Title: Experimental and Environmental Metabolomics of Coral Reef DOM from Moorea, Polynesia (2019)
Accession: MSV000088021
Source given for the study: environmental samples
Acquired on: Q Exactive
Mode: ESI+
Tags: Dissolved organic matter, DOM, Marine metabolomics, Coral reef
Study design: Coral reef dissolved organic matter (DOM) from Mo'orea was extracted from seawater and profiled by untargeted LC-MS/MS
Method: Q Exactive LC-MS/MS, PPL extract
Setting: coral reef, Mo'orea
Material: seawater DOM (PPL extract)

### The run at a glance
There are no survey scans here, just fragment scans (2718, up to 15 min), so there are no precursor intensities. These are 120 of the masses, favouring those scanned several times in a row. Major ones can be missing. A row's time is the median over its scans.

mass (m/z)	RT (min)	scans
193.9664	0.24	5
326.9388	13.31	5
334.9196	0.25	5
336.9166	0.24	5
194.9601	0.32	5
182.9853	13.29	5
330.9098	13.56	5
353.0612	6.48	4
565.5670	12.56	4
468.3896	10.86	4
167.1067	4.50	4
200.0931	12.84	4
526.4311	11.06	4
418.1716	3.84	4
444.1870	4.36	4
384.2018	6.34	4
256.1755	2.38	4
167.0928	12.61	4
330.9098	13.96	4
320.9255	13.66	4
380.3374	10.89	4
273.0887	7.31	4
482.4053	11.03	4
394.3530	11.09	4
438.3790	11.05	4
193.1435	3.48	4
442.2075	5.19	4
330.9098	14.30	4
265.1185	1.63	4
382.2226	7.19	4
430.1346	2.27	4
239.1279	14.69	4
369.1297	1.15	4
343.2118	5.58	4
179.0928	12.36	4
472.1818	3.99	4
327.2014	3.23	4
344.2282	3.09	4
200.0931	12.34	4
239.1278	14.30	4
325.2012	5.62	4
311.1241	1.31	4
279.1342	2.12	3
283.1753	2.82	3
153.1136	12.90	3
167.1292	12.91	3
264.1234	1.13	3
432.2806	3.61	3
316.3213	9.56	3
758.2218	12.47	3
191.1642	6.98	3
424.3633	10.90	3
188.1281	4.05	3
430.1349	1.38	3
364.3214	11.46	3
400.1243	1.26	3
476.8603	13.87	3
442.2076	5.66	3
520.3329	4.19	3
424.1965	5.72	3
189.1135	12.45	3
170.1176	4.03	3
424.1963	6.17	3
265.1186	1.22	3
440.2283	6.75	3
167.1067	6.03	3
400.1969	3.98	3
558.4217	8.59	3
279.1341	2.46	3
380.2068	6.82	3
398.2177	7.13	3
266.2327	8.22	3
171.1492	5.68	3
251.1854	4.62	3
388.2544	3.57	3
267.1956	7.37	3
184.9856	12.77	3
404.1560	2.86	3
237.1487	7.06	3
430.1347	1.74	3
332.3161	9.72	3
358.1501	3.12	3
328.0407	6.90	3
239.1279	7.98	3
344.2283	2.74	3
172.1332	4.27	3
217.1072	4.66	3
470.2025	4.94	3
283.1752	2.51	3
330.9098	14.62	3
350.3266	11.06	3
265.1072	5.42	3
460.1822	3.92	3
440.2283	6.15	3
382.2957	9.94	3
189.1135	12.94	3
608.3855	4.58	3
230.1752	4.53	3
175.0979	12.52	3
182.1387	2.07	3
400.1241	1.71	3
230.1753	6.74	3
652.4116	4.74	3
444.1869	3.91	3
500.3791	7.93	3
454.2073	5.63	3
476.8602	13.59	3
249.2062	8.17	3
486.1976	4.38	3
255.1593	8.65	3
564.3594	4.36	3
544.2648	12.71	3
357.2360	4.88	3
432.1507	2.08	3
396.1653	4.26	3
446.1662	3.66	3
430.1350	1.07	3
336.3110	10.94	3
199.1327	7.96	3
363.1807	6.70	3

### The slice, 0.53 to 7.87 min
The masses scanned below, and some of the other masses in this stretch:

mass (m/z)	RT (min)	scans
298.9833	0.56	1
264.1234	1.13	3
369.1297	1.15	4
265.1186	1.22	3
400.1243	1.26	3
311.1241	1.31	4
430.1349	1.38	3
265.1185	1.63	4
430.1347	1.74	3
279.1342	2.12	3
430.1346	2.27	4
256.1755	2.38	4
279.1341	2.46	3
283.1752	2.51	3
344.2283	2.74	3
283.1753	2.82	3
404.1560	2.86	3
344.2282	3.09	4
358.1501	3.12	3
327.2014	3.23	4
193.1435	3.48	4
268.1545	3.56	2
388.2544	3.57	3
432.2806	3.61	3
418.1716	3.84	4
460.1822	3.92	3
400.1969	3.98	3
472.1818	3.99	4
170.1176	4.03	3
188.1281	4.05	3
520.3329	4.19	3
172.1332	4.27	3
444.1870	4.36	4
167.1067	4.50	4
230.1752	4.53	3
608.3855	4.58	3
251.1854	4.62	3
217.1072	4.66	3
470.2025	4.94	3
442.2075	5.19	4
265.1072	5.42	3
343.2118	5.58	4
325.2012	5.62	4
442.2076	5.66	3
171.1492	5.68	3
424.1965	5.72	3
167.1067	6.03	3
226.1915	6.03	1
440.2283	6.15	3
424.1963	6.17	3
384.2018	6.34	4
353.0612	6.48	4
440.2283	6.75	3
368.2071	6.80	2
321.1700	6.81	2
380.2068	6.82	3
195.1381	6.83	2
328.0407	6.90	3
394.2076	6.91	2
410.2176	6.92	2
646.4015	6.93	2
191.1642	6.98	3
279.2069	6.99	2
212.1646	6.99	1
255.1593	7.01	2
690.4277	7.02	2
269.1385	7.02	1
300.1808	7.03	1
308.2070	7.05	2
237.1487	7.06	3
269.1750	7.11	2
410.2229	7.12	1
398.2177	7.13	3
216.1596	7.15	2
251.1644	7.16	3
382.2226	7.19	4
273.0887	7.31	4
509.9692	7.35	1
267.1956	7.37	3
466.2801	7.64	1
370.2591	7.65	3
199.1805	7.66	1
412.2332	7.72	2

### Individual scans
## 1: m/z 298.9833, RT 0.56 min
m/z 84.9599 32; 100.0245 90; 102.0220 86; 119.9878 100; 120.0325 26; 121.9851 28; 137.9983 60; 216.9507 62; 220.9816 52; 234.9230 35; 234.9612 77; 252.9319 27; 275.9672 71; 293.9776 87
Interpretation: Reads as inorganic or metal-containing ion. (p = 0.65)

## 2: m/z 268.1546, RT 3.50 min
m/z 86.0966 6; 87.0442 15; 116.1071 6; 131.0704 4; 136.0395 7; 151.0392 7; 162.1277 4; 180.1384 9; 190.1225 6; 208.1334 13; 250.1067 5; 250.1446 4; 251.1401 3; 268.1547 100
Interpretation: Composition C14H22NO4+; not identified further. (p = 0.99).
Peaks: m/z 86.0966 C5H12N+ | m/z 87.0442 C4H7O2+ | m/z 116.1071 C6H14NO+ | m/z 131.0704 C6H11O3+ | m/z 136.0395 C7H6NO2+ | m/z 151.0392 C8H7O3+ | m/z 162.1277 C11H16N+ | m/z 180.1384 C11H18NO+ | m/z 190.1225 C12H16NO+ | m/z 208.1334 C12H18NO2+ | m/z 250.1446 C14H20NO3+ | m/z 268.1547 precursor

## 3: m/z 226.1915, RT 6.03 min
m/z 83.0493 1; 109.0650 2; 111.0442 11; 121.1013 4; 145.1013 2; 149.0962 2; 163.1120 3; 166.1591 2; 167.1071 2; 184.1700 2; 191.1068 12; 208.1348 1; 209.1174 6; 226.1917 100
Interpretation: Low-mass fragments fit 166.1591 C11H20N+, 121.1013 C9H13+, 109.0650 C7H9O+, 83.0493 C5H7O+.

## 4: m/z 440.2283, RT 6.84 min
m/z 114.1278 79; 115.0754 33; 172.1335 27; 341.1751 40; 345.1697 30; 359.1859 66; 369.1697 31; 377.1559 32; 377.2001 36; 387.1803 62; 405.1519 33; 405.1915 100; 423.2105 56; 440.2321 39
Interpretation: Composition C22H34NO8+; not identified further. (p = 1.00).
Peaks: m/z 115.0754 C6H11O2+ | m/z 172.1335 C9H18NO2+ | m/z 341.1751 C21H25O4+ | m/z 345.1697 C20H25O5+ | m/z 359.1859 C21H27O5+ | m/z 369.1697 C22H25O5+ | m/z 387.1803 C22H27O6+ | m/z 405.1915 C22H29O7+ | m/z 440.2321 precursor

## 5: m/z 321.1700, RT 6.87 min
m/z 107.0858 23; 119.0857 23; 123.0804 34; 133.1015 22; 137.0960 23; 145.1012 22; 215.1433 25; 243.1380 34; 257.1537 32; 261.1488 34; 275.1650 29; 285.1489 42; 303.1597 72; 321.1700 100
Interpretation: Composition C18H25O5+; not identified further. (p = 1.00).
Peaks: m/z 107.0858 C8H11+ | m/z 119.0857 C9H11+ | m/z 123.0804 C8H11O+ | m/z 133.1015 C10H13+ | m/z 137.0960 C9H13O+ | m/z 145.1012 C11H13+ | m/z 215.1433 C15H19O+ | m/z 243.1380 C16H19O2+ | m/z 257.1537 C17H21O2+ | m/z 261.1488 C16H21O3+ | m/z 275.1650 C17H23O3+ | m/z 285.1489 C18H21O3+ | m/z 303.1597 C18H23O4+ | m/z 321.1700 precursor

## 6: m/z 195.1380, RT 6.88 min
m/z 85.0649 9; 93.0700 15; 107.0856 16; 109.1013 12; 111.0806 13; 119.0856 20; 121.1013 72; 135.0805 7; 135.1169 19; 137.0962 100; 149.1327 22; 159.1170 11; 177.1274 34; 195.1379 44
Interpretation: Composition C12H19O2+; not identified further. (p = 1.00).
Peaks: m/z 85.0649 C5H9O+ | m/z 93.0700 C7H9+ | m/z 107.0856 C8H11+ | m/z 109.1013 C8H13+ | m/z 111.0806 C7H11O+ | m/z 119.0856 C9H11+ | m/z 121.1013 C9H13+ | m/z 135.0805 C9H11O+ | m/z 135.1169 C10H15+ | m/z 137.0962 C9H13O+ | m/z 149.1327 C11H17+ | m/z 159.1170 C12H15+ | m/z 177.1274 C12H17O+ | m/z 195.1379 precursor

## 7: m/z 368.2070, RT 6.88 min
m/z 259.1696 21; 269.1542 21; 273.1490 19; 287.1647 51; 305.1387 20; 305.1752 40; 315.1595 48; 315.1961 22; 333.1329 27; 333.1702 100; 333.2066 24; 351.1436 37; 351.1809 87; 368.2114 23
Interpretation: Ion C19H30NO6+, likely [M+NH4]+ of C19H26O6; structure open. (p = 0.97).
Peaks: m/z 259.1696 C17H23O2+ | m/z 269.1542 C18H21O2+ | m/z 273.1490 C17H21O3+ | m/z 287.1647 C18H23O3+ | m/z 305.1387 C17H21O5+ | m/z 305.1752 C18H25O4+ | m/z 315.1595 C19H23O4+ | m/z 333.1702 C19H25O5+ | m/z 351.1809 C19H27O6+ | m/z 368.2114 precursor

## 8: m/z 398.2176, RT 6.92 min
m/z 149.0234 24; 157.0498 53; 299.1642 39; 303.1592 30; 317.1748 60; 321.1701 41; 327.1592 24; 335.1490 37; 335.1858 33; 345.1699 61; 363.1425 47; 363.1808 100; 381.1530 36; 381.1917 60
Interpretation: Ion C20H32NO7+, likely [M+NH4]+ of C20H28O7; structure open. (p = 0.96).
Peaks: m/z 149.0234 C8H5O3+ | m/z 157.0498 C7H9O4+ | m/z 299.1642 C19H23O3+ | m/z 303.1592 C18H23O4+ | m/z 317.1748 C19H25O4+ | m/z 321.1701 C18H25O5+ | m/z 327.1592 C20H23O4+ | m/z 335.1490 C18H23O6+ | m/z 335.1858 C19H27O5+ | m/z 345.1699 C20H25O5+ | m/z 363.1808 C20H27O6+ | m/z 381.1917 C20H29O7+

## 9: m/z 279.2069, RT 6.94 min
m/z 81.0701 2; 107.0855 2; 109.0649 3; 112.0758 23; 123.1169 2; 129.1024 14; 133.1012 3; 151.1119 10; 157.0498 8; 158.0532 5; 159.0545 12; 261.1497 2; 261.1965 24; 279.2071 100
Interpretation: Level 4: C16H26N2O2 | [M+H]+.
Peaks: m/z 81.0701 C6H9+ | m/z 107.0855 C8H11+ | m/z 109.0649 C7H9O+ | m/z 112.0758 C6H10NO+ | m/z 123.1169 C9H15+ | m/z 129.1024 C6H13N2O+ | m/z 133.1012 C10H13+ | m/z 151.1119 C10H15O+ | m/z 261.1965 C16H25N2O+ | m/z 279.2071 precursor

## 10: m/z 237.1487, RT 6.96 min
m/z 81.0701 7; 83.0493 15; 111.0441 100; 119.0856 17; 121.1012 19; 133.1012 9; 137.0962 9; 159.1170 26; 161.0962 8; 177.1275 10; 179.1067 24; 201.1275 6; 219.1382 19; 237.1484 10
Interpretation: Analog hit: 7-methylidene-10-oxo-4-propan-2-ylundec-5-enoic acid | C=C(C=CC(CCC(=O)O)C(C)C)CCC(C)=O | [M+H]+ | delta -16.0313 | -CH4. Ion C14H21O3+, neutral C14H20O3. The scaffold is a hypothesis.
Peaks: m/z 81.0701 C6H9+ | m/z 111.0441 C6H7O2+ | m/z 119.0856 C9H11+ | m/z 121.1012 C9H13+ | m/z 133.1012 C10H13+ | m/z 137.0962 C9H13O+ | m/z 159.1170 C12H15+ | m/z 161.0962 C11H13O+ | m/z 177.1275 C12H17O+ | m/z 179.1067 C11H15O2+ | m/z 201.1275 C14H17O+ | m/z 219.1382 C14H19O2+ | m/z 237.1484 precursor

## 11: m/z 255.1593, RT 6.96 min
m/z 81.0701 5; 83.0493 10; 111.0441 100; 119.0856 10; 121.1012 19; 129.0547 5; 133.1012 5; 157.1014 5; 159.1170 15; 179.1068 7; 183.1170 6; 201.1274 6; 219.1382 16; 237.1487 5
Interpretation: Ion C14H23O4+, likely [M+H]+ of C14H22O4; structure open. (p = 0.98).
Peaks: m/z 81.0701 C6H9+ | m/z 83.0493 C5H7O+ | m/z 111.0441 C6H7O2+ | m/z 119.0856 C9H11+ | m/z 121.1012 C9H13+ | m/z 129.0547 C6H9O3+ | m/z 133.1012 C10H13+ | m/z 157.1014 C12H13+ | m/z 159.1170 C12H15+ | m/z 179.1068 C11H15O2+ | m/z 183.1170 C14H15+ | m/z 201.1274 C14H17O+ | m/z 219.1382 C14H19O2+ | m/z 237.1487 C14H21O3+

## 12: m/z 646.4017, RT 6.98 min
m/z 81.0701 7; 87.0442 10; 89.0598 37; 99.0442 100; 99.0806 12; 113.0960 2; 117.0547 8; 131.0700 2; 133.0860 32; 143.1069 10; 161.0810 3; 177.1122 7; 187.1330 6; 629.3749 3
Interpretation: Ion C29H60NO14+, likely [M+NH4]+ of C29H56O14; structure open. (p = 0.99). Class: Carboxylic acids and derivatives.
Structure candidates for C29H56O14 [M+NH4]+, most likely first: C#CCOCCOCCOCCOCCOCCOCCOCCOCCOCCOCCOCCOCCOCCO, p=21% | not listed, p=79%
Peaks: m/z 81.0701 C6H9+ | m/z 87.0442 C4H7O2+ | m/z 89.0598 C4H9O2+ | m/z 99.0442 C5H7O2+ | m/z 99.0806 C6H11O+ | m/z 117.0547 C5H9O3+ | m/z 133.0860 C6H13O3+ | m/z 143.1069 C8H15O2+ | m/z 177.1122 C8H17O4+ | m/z 187.1330 C10H19O3+

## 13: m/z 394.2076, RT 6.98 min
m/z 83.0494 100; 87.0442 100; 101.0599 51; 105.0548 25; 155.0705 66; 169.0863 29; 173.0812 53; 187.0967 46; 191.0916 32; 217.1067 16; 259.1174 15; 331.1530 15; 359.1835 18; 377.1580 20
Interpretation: Ion C17H32NO9+, likely [M+NH4]+ of C17H28O9; structure open. (p = 0.98). Class: Carboxylic acids and derivatives.
Peaks: m/z 83.0494 C5H7O+ | m/z 87.0442 C4H7O2+ | m/z 101.0599 C5H9O2+ | m/z 105.0548 C4H9O3+ | m/z 155.0705 C8H11O3+ | m/z 169.0863 C9H13O3+ | m/z 173.0812 C8H13O4+ | m/z 187.0967 C9H15O4+ | m/z 191.0916 C8H15O5+ | m/z 217.1067 C10H17O5+ | m/z 259.1174 C12H19O6+

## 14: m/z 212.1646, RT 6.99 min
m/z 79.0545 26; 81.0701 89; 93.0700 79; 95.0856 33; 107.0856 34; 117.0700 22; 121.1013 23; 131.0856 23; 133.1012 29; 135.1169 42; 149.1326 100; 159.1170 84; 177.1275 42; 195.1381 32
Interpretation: Composition C12H22NO2+; not identified further. (p = 1.00).
Peaks: m/z 79.0545 C6H7+ | m/z 81.0701 C6H9+ | m/z 93.0700 C7H9+ | m/z 95.0856 C7H11+ | m/z 107.0856 C8H11+ | m/z 117.0700 C9H9+ | m/z 121.1013 C9H13+ | m/z 131.0856 C10H11+ | m/z 133.1012 C10H13+ | m/z 135.1169 C10H15+ | m/z 149.1326 C11H17+ | m/z 159.1170 C12H15+ | m/z 177.1275 C12H17O+ | m/z 195.1381 C12H19O2+

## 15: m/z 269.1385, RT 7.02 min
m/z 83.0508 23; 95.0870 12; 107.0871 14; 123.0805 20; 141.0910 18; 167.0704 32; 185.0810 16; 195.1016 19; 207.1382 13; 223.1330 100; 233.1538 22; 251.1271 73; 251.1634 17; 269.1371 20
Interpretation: Ion C14H21O5+, likely [M+H]+ of C14H20O5; structure open. (p = 0.90).
Peaks: m/z 123.0805 C8H11O+ | m/z 141.0910 C8H13O2+ | m/z 167.0704 C9H11O3+ | m/z 185.0810 C9H13O4+ | m/z 195.1016 C11H15O3+ | m/z 207.1382 C13H19O2+ | m/z 223.1330 C13H19O3+ | m/z 251.1271 C14H19O4+ | m/z 269.1371 precursor

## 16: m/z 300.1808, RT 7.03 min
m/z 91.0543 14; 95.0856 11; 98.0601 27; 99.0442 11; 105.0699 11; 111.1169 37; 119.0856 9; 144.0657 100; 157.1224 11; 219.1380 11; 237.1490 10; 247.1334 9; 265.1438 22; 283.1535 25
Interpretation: Composition C15H26NO5+; not identified further. (p = 1.00). Class: Carboxylic acids and derivatives.
Peaks: m/z 91.0543 C7H7+ | m/z 95.0856 C7H11+ | m/z 98.0601 C5H8NO+ | m/z 99.0442 C5H7O2+ | m/z 105.0699 C8H9+ | m/z 111.1169 C8H15+ | m/z 119.0856 C9H11+ | m/z 144.0657 C6H10NO3+ | m/z 157.1224 C9H17O2+ | m/z 219.1380 C14H19O2+ | m/z 237.1490 C14H21O3+ | m/z 247.1334 C15H19O3+ | m/z 265.1438 C15H21O4+ | m/z 283.1535 C15H23O5+

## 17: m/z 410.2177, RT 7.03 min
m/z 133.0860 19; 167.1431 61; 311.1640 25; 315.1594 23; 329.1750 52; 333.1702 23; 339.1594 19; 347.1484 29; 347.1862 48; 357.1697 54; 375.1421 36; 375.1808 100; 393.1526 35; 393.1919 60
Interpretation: Ion C21H32NO7+, likely [M+NH4]+ of C21H28O7; structure open. (p = 0.94).
Peaks: m/z 133.0860 C6H13O3+ | m/z 167.1431 C11H19O+ | m/z 311.1640 C20H23O3+ | m/z 315.1594 C19H23O4+ | m/z 329.1750 C20H25O4+ | m/z 333.1702 C19H25O5+ | m/z 339.1594 C21H23O4+ | m/z 347.1484 C19H23O6+ | m/z 347.1862 C20H27O5+ | m/z 357.1697 C21H25O5+ | m/z 375.1808 C21H27O6+ | m/z 393.1919 C21H29O7+

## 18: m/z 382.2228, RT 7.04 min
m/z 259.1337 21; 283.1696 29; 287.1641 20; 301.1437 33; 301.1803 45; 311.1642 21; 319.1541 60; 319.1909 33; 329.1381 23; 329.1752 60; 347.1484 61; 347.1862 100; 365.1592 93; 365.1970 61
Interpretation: Ion C20H32NO6+, likely [M+NH4]+ of C20H28O6; structure open. (p = 0.97).
Peaks: m/z 283.1696 C19H23O2+ | m/z 287.1641 C18H23O3+ | m/z 301.1437 C18H21O4+ | m/z 301.1803 C19H25O3+ | m/z 311.1642 C20H23O3+ | m/z 319.1541 C18H23O5+ | m/z 319.1909 C19H27O4+ | m/z 329.1752 C20H25O4+ | m/z 347.1862 C20H27O5+ | m/z 365.1970 C20H29O6+

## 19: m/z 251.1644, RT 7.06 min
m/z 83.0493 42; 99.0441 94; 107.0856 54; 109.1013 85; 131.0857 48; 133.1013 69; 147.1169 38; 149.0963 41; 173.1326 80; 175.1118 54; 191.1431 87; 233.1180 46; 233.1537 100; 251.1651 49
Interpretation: Composition C15H23O3+; not identified further. (p = 1.00).
Peaks: m/z 83.0493 C5H7O+ | m/z 99.0441 C5H7O2+ | m/z 107.0856 C8H11+ | m/z 109.1013 C8H13+ | m/z 131.0857 C10H11+ | m/z 133.1013 C10H13+ | m/z 147.1169 C11H15+ | m/z 149.0963 C10H13O+ | m/z 173.1326 C13H17+ | m/z 175.1118 C12H15O+ | m/z 191.1431 C13H19O+ | m/z 233.1537 C15H21O2+ | m/z 251.1651 precursor

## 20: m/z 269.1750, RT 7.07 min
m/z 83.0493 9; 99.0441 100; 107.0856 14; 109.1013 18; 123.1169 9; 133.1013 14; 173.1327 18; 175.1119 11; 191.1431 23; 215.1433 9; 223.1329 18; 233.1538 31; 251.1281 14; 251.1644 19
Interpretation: Composition C15H25O4+; not identified further. (p = 1.00).
Peaks: m/z 83.0493 C5H7O+ | m/z 99.0441 C5H7O2+ | m/z 107.0856 C8H11+ | m/z 109.1013 C8H13+ | m/z 123.1169 C9H15+ | m/z 133.1013 C10H13+ | m/z 173.1327 C13H17+ | m/z 175.1119 C12H15O+ | m/z 191.1431 C13H19O+ | m/z 215.1433 C15H19O+ | m/z 223.1329 C13H19O3+ | m/z 233.1538 C15H21O2+ | m/z 251.1644 C15H23O3+

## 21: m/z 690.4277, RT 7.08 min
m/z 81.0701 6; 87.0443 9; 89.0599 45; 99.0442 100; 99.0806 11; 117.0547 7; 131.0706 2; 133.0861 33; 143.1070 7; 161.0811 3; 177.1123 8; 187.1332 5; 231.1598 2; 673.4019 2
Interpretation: Ion C31H64NO15+, likely [M+NH4]+ of C31H60O15; structure open. (p = 0.99). Class: Organooxygen compounds.
Structure candidates for C31H60O15 [M+NH4]+, most likely first: C#CCOCCOCCOCCOCCOCCOCCOCCOCCOCCOCCOCCOCCOCCOCCO, p=19% | C=CC(=O)OCCOCCOCCOCCOCCOCCOCCOCCOCCOCCOCCOCCOCCOCC, p=6% | not listed, p=75%
Peaks: m/z 81.0701 C6H9+ | m/z 87.0443 C4H7O2+ | m/z 89.0599 C4H9O2+ | m/z 99.0442 C5H7O2+ | m/z 99.0806 C6H11O+ | m/z 117.0547 C5H9O3+ | m/z 133.0861 C6H13O3+ | m/z 143.1070 C8H15O2+ | m/z 177.1123 C8H17O4+ | m/z 187.1332 C10H19O3+

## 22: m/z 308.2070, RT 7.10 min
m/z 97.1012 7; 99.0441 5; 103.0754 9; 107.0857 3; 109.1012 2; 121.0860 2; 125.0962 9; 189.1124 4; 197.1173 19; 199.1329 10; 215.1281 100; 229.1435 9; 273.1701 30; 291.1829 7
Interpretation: Ion C14H30NO6+, likely [M+NH4]+ of C14H26O6; structure open. (p = 1.00). Class: Hydroxy acids and derivatives.
Structure candidates for C14H26O6 [M+NH4]+, most likely first: COCCOCCOC(=O)CCCCCCCC(=O)O (in silico), p=13% | not listed, p=87%
Peaks: m/z 97.1012 C7H13+ | m/z 99.0441 C5H7O2+ | m/z 103.0754 C5H11O2+ | m/z 125.0962 C8H13O+ | m/z 189.1124 C9H17O4+ | m/z 197.1173 C11H17O3+ | m/z 199.1329 C11H19O3+ | m/z 215.1281 C11H19O4+ | m/z 229.1435 C12H21O4+ | m/z 273.1701 C14H25O5+

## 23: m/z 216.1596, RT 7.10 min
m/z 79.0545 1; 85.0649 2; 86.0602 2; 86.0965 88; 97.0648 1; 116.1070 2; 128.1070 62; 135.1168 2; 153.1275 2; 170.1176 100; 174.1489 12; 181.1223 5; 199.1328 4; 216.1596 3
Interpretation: Best structure, with high confidence: Ethyl 3-(N-butylacetamido)propionate, CCCCN(CCC(=O)OCC)C(C)=O (C11H21NO3, [M+H]+). (p = 0.96). Class: Carboxylic acids and derivatives.
Structure candidates for C11H21NO3 [M+H]+, most likely first: Ethyl 3-(N-butylacetamido)propionate, CCCCN(CCC(=O)OCC)C(C)=O, p=96% | not listed, p=4%
Peaks: m/z 86.0965 C5H12N+ | m/z 128.1070 C7H14NO+ from *CN(CCCC)C(C)=O | m/z 170.1176 C9H16NO2+ | m/z 174.1489 C9H20NO2+ | m/z 181.1223 C11H17O2+ | m/z 216.1596 precursor

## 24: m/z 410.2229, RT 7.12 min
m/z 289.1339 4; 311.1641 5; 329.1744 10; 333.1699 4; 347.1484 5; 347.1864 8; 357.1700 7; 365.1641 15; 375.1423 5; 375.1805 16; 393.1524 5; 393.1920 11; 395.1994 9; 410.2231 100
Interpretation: Neutral losses: C2H7N to 365.1641.

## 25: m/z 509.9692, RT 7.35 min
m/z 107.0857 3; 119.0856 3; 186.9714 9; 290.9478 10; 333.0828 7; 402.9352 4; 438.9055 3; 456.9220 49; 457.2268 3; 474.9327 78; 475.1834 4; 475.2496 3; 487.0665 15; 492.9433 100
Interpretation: Neutral losses: NH3 to 492.9433, H2O + NH3 to 474.9327.

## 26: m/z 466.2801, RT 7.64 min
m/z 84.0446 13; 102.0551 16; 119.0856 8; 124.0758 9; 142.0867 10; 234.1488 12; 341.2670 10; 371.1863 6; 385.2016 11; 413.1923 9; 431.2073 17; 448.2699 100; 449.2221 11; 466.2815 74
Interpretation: Composition C25H40NO7+; not identified further. (p = 1.00).
Peaks: m/z 84.0446 C4H6NO+ | m/z 102.0551 C4H8NO2+ | m/z 119.0856 C9H11+ | m/z 124.0758 C7H10NO+ | m/z 142.0867 C7H12NO2+ | m/z 234.1488 C14H20NO2+ | m/z 371.1863 C22H27O5+ | m/z 385.2016 C23H29O5+ | m/z 448.2699 C25H38NO6+ | m/z 466.2815 precursor

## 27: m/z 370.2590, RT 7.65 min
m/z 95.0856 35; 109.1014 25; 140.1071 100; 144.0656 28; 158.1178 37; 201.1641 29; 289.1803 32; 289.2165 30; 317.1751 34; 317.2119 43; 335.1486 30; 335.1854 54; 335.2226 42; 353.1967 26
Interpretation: Composition C20H36NO5+; not identified further. (p = 0.99).
Peaks: m/z 95.0856 C7H11+ | m/z 109.1014 C8H13+ | m/z 158.1178 C8H16NO2+ | m/z 201.1641 C15H21+ | m/z 289.1803 C18H25O3+ | m/z 289.2165 C19H29O2+ | m/z 317.2119 C20H29O3+ | m/z 335.2226 C20H31O4+

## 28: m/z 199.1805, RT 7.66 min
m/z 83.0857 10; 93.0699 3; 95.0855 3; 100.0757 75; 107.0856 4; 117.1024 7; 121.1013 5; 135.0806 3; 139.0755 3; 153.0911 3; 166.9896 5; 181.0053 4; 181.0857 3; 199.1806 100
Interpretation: Ion C11H23N2O+, likely [M+H]+ of C11H22N2O; structure open. (p = 0.97).
Peaks: m/z 83.0857 C6H11+ | m/z 93.0699 C7H9+ | m/z 100.0757 C5H10NO+ | m/z 107.0856 C8H11+ | m/z 117.1024 C5H13N2O+ | m/z 121.1013 C9H13+ | m/z 199.1806 precursor

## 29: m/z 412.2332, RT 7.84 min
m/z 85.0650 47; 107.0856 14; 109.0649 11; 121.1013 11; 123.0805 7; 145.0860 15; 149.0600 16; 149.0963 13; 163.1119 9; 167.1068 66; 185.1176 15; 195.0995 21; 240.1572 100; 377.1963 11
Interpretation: Ion C21H34NO7+, likely [M+NH4]+ of C21H30O7; structure open. (p = 0.81).
Peaks: m/z 85.0650 C5H9O+ | m/z 107.0856 C8H11+ | m/z 109.0649 C7H9O+ | m/z 121.1013 C9H13+ | m/z 123.0805 C8H11O+ | m/z 145.0860 C7H13O3+ | m/z 149.0600 C9H9O2+ | m/z 149.0963 C10H13O+ | m/z 163.1119 C11H15O+ | m/z 167.1068 C10H15O2+ | m/z 185.1176 C10H17O3+ | m/z 377.1963 C21H29O6+

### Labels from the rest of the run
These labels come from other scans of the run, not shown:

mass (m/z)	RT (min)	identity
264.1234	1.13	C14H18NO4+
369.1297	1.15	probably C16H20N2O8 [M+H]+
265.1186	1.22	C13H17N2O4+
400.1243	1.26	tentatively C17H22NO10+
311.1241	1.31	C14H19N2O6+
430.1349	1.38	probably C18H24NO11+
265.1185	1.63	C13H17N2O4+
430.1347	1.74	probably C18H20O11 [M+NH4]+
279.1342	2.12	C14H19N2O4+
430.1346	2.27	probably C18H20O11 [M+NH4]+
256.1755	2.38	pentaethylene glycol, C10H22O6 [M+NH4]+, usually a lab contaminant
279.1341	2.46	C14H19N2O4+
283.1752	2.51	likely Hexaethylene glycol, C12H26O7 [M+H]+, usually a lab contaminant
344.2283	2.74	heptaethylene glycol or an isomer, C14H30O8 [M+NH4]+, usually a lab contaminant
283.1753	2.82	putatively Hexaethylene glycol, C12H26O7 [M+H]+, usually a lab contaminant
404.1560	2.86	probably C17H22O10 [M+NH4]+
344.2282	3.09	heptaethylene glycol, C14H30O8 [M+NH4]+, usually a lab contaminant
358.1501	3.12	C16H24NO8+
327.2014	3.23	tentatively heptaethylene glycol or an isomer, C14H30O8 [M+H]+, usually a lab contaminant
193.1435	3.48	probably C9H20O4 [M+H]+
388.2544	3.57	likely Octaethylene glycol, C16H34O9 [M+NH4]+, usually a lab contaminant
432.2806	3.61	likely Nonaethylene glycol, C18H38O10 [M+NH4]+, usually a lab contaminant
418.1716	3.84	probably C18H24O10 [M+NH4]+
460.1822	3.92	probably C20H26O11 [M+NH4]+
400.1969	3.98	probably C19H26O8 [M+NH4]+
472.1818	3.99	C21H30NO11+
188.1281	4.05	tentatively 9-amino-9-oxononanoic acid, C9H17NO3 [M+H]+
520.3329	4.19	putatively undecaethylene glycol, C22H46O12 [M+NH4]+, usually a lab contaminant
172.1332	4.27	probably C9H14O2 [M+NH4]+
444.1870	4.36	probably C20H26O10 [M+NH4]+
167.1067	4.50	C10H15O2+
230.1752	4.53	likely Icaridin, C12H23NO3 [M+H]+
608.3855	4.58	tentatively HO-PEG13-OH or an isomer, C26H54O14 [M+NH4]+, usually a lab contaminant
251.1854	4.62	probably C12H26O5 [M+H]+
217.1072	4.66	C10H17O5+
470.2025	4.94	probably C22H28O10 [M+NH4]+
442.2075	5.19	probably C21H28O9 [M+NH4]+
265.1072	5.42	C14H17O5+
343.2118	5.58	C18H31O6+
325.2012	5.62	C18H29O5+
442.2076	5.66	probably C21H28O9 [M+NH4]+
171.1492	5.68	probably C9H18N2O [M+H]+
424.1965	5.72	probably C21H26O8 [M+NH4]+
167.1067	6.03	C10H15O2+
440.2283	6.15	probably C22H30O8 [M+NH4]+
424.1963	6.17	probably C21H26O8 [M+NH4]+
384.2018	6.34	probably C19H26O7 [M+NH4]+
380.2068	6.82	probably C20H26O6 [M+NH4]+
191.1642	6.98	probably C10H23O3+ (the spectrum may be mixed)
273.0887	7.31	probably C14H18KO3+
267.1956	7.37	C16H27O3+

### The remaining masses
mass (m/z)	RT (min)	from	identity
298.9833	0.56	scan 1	probably an inorganic or metal-containing ion
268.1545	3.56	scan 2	C14H22NO4+
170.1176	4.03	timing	probably [M+H-H2O]+ of the molecule that gives 188.1281 (tentatively 9-amino-9-oxononanoic acid)
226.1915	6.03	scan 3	not assigned
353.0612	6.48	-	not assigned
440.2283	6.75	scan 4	C22H34NO8+
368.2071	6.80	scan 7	probably C19H26O6 [M+NH4]+
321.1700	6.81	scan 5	C18H25O5+
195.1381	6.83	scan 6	C12H19O2+
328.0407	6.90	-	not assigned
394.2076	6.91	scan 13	probably C17H28O9 [M+NH4]+
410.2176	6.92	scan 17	probably C21H28O7 [M+NH4]+
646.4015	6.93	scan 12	probably C29H56O14 [M+NH4]+, in a PEG-type series, so probably a contaminant
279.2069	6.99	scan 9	probably C16H26N2O2 [M+H]+
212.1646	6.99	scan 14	C12H22NO2+
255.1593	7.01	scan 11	probably C14H22O4 [M+H]+
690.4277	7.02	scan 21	probably C31H60O15 [M+NH4]+, in a PEG-type series, so probably a contaminant
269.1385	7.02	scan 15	probably C14H20O5 [M+H]+
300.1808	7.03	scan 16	C15H26NO5+
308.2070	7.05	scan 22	probably C14H26O6 [M+NH4]+
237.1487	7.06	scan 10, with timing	probably [M+H-H2O]+ of the molecule that gives 255.1593 (C14H22O4)
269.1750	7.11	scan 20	C15H25O4+
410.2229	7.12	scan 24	not assigned
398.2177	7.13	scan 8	probably C20H28O7 [M+NH4]+
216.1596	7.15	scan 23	Ethyl 3-(N-butylacetamido)propionate, C11H21NO3 [M+H]+
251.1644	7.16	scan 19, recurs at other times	C15H23O3+ (perhaps background, or a peak's tail)
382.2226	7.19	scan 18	probably C20H28O6 [M+NH4]+
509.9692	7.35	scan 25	not assigned
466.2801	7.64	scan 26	C25H40NO7+
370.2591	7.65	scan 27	C20H36NO5+
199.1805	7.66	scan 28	probably C11H22N2O [M+H]+
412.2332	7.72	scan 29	probably C21H30O7 [M+NH4]+

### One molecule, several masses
- At 4.05 min, 2 masses probably come from one molecule, tentatively 9-amino-9-oxononanoic acid (C9H17NO3): 188.1281 [M+H]+ and 170.1176 [M+H-H2O]+.
- At 7.01 min, 2 masses probably come from one molecule, C14H22O4: 255.1593 [M+H]+ and 237.1487 [M+H-H2O]+.